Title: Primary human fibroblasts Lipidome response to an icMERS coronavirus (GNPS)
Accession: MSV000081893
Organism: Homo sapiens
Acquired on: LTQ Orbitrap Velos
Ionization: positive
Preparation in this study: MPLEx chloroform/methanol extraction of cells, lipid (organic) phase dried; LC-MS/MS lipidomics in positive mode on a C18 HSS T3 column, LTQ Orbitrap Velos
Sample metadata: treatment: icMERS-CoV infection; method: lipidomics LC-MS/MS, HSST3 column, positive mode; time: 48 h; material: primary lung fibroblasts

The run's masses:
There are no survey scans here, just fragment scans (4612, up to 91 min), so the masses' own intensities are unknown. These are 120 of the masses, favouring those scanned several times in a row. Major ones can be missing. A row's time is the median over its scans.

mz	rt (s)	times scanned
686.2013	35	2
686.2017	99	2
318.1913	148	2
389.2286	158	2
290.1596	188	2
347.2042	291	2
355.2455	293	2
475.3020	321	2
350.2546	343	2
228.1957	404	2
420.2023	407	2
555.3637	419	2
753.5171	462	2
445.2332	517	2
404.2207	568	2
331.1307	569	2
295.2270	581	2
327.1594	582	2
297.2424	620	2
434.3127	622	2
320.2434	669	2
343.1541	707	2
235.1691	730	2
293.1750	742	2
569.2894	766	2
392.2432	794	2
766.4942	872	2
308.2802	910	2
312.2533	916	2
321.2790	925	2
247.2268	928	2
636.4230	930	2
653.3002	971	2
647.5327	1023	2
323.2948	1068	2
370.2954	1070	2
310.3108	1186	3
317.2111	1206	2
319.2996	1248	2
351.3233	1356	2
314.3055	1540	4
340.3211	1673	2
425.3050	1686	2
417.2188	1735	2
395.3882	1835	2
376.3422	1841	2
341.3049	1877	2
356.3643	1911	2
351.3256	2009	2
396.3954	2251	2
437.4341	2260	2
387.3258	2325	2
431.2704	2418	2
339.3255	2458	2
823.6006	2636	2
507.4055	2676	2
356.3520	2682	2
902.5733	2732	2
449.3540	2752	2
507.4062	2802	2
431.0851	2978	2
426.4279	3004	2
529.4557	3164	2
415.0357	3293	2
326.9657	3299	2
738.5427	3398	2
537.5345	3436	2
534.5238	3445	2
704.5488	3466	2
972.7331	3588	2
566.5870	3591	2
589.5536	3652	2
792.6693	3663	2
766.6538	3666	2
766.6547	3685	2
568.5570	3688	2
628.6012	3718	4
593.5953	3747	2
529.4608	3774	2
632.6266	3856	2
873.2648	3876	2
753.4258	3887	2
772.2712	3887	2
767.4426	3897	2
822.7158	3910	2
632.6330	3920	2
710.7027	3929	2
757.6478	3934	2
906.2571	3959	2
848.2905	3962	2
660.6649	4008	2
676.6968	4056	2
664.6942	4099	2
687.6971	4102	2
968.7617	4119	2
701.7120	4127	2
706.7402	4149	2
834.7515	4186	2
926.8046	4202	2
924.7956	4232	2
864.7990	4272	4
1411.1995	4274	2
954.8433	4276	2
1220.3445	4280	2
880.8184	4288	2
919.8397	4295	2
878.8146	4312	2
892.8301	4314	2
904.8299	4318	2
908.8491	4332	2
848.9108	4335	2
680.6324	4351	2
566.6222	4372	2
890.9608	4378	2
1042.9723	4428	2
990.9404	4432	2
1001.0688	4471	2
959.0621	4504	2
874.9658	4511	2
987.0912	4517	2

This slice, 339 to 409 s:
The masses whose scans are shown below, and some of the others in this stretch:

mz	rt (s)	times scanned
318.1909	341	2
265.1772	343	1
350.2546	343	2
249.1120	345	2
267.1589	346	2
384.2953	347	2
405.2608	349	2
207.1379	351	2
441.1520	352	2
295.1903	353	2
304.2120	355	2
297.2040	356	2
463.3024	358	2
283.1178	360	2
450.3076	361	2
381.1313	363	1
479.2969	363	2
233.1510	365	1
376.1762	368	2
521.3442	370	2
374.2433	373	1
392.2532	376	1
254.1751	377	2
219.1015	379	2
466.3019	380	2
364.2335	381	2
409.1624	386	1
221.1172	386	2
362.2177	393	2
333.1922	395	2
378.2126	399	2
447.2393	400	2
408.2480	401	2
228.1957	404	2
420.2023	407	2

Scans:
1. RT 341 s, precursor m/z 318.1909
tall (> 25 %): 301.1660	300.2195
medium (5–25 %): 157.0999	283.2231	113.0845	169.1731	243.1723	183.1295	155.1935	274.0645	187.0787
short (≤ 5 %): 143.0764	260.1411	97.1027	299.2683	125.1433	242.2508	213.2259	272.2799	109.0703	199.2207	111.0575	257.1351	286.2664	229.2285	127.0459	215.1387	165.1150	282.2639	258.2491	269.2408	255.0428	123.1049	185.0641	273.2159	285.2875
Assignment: Likely formula C15H24O6 ([M+NH4]+, ion C15H28NO6+). This scan alone may not settle the call.
Annotated peaks: 157.0999 C12H13+ | 301.1660 C15H25O6+ (loss of NH3)

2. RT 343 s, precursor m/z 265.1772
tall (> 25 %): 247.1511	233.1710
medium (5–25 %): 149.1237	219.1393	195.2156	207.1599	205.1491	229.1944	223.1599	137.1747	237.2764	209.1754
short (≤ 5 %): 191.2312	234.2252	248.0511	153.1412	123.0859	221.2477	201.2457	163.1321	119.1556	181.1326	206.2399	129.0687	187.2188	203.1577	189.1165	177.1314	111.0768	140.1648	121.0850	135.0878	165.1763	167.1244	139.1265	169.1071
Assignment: Tentative composition C16H25O3+. This scan alone may not settle the call. Some main peaks are unassigned, so the spectrum may be mixed.

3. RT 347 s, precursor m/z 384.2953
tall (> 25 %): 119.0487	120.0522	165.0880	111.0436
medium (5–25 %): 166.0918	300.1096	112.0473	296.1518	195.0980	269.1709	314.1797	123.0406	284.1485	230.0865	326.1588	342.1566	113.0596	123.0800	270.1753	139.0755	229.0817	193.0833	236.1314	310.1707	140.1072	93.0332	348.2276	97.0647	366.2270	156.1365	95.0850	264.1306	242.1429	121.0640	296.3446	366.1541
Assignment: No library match. No formula scored well. Small ions: 140.1072 C8H14NO+, 95.0850 C7H11+.

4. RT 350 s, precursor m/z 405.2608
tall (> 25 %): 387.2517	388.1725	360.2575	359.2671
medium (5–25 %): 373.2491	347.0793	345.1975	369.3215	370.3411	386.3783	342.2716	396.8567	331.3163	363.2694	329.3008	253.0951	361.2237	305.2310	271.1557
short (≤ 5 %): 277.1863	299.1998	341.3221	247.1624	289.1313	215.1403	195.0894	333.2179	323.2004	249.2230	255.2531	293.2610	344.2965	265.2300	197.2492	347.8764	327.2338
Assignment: Tentative composition C22H38NaO5+. Some main peaks are unassigned, so the spectrum may be mixed.

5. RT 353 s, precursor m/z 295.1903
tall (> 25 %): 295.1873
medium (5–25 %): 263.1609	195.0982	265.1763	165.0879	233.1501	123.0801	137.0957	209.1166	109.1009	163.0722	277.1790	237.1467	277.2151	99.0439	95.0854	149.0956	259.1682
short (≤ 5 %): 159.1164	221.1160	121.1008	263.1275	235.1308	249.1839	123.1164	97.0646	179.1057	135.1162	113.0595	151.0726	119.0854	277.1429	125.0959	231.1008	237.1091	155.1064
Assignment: Likely formula C17H26O4 ([M+H]+, ion C17H27O4+).
Annotated peaks: 95.0854 C7H11+ | 97.0646 C6H9O+ | 99.0439 C5H7O2+ | 109.1009 C8H13+ | 113.0595 C6H9O2+ | 119.0854 C9H11+ | 121.1008 C9H13+ | 123.0801 C8H11O+ | 123.1164 C9H15+ | 125.0959 C8H13O+ | 135.1162 C10H15+ | 137.0957 C9H13O+ | 149.0956 C10H13O+ | 155.1064 C9H15O2+ | 159.1164 C12H15+ | 179.1057 C11H15O2+ | 209.1166 C12H17O3+ (loss of C5H10O) | 221.1160 C13H17O3+ (loss of C4H10O) | 235.1308 C14H19O3+ (loss of C3H8O) | 237.1467 C14H21O3+ (loss of C3H6O) | 249.1839 C16H25O2+ (loss of CH2O2) | 259.1682 C17H23O2+ (loss of 2 H2O) | 277.1790 C17H25O3+ (loss of H2O) | 295.1873 C17H27O4+ (precursor)

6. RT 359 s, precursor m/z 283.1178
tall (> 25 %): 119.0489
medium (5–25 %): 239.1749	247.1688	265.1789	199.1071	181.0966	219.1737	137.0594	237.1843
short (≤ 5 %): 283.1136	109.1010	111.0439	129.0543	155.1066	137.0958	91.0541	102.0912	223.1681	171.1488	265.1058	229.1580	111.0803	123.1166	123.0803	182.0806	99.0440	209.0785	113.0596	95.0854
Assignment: Likely formula C14H18O6 ([M+H]+, ion C14H19O6+).
Annotated peaks: 119.0489 C8H7O+ | 137.0594 C8H9O2+ | 283.1136 C14H19O6+ (precursor)

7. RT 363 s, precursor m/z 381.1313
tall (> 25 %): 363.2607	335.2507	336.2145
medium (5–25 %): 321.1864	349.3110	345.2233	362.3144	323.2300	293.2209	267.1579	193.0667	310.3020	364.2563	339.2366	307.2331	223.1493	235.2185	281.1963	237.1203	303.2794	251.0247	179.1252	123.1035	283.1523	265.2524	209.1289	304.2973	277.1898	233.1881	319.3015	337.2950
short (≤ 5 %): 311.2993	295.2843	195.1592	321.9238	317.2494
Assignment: Tentative composition C20H22NaO6+. This scan alone may not settle the call.

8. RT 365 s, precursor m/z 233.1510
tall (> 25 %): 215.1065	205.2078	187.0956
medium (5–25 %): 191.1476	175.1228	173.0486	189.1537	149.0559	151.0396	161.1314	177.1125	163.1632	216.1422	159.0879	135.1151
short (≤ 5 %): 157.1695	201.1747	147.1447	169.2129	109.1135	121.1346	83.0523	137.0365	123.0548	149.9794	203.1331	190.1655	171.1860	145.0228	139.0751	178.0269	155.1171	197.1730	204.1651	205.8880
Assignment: Tentative composition C13H22NaO2+. This ion alone may not settle the call. Some main peaks are unassigned, so the spectrum may be mixed.

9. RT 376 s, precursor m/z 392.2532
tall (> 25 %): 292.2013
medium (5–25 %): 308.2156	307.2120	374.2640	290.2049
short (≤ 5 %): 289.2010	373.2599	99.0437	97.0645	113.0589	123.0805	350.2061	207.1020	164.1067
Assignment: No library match. Formula candidates: C21H34N3O4+ 0.14.

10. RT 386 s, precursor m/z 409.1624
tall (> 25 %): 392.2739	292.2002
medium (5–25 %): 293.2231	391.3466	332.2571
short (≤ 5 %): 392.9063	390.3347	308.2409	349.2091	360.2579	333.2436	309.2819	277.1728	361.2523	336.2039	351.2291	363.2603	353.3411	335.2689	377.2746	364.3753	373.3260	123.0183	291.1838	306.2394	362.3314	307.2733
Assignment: Tentative composition C22H26NaO6+. This ion alone may not settle the call. Some main peaks are unassigned, so the spectrum may be mixed.

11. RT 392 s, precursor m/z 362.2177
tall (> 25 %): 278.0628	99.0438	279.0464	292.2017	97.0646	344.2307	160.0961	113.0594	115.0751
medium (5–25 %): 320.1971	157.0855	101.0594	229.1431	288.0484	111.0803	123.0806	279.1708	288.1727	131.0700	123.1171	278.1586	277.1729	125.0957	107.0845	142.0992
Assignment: Tentative composition C17H32NO7+. This scan alone may not settle the call.

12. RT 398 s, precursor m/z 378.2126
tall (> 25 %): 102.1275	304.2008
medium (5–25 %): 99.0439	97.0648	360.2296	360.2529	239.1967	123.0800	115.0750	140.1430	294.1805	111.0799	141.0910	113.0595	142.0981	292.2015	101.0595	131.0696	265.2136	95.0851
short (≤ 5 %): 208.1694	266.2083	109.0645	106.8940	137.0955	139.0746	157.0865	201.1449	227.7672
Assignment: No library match. No formula scored well. Small ions: 140.1430 C9H18N+, 102.1275 C6H16N+, 95.0851 C7H11+.

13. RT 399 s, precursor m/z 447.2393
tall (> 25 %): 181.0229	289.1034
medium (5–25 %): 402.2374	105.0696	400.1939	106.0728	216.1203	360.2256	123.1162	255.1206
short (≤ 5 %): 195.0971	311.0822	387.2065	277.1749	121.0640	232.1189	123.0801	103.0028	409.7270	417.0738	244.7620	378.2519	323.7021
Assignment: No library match. No formula scored well. Small ions: 123.1162 C9H15+, 105.0696 C8H9+.

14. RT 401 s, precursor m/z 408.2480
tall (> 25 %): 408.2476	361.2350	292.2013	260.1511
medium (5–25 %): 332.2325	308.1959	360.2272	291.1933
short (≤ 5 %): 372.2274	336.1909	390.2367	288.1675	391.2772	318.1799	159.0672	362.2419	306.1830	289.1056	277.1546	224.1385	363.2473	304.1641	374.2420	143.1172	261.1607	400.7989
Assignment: Tentative composition C21H34N3O5+.
Annotated peaks: 260.1511 C15H20N2O2+• | 292.2013 C16H26N3O2+ | 308.1959 C16H26N3O3+ | 332.2325 C19H30N3O2+ (loss of C2H4O3) | 336.1909 C17H26N3O4+ (loss of C4H8O) | 360.2272 C20H30N3O3+ (loss of CH4O2) | 361.2350 C20H31N3O3+• | 372.2274 C21H30N3O3+ (loss of 2 H2O) | 408.2476 C21H34N3O5+ (precursor)

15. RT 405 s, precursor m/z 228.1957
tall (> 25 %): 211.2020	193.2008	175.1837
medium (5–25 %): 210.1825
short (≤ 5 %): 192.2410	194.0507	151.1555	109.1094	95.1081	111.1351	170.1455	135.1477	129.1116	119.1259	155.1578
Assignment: The ion is C13H26NO2+. This scan alone may not settle the call. Some main peaks are unassigned, so the spectrum may be mixed.

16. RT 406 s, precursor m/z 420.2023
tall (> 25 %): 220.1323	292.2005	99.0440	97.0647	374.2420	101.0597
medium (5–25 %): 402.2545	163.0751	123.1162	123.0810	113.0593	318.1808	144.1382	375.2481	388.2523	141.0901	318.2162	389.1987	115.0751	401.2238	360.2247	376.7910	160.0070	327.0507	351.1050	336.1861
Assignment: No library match. Formula candidates: C23H31KN3O2+ 0.54; C22H30NO7+ 0.19. If right, neutral C23H31N3O2, [M+K]+. If C23H31KN3O2+: fragment formulas: 318.2162 C18H28N3O2+, 292.2005 C16H26N3O2+, 220.1323 C13H18NO2+, 163.0751 C10H11O2+, 144.1382 C8H18NO+, 141.0901 C8H13O2+, 123.1162 C9H15+, 123.0810 C8H11O+, 115.0751 C6H11O2+, 113.0593 C6H9O2+, 101.0597 C5H9O2+, 99.0440 C5H7O2+, 97.0647 C6H9O+.

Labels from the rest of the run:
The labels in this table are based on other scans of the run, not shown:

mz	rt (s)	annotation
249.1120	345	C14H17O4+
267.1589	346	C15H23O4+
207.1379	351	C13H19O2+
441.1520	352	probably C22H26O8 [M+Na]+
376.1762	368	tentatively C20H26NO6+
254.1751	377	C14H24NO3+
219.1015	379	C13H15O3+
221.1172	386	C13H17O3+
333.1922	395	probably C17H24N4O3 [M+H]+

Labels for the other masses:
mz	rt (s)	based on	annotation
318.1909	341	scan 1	probably C15H24O6 [M+NH4]+
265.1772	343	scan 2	tentatively C16H25O3+ (the spectrum may be mixed)
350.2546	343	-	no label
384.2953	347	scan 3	no label
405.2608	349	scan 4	tentatively C22H38NaO5+ (the spectrum may be mixed)
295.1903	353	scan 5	probably C17H26O4 [M+H]+
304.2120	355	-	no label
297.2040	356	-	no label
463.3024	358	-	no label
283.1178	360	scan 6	probably C14H18O6 [M+H]+
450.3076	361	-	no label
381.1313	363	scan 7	tentatively C20H22NaO6+
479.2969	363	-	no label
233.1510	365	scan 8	tentatively C13H22NaO2+ (the spectrum may be mixed)
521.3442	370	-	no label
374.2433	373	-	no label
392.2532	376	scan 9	no label
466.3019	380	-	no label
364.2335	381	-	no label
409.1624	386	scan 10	tentatively C22H26NaO6+ (the spectrum may be mixed)
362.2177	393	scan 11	tentatively C17H32NO7+
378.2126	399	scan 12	no label
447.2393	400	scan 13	no label
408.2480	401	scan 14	tentatively C21H34N3O5+
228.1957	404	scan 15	probably C13H26NO2+ (the spectrum may be mixed)
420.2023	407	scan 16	no label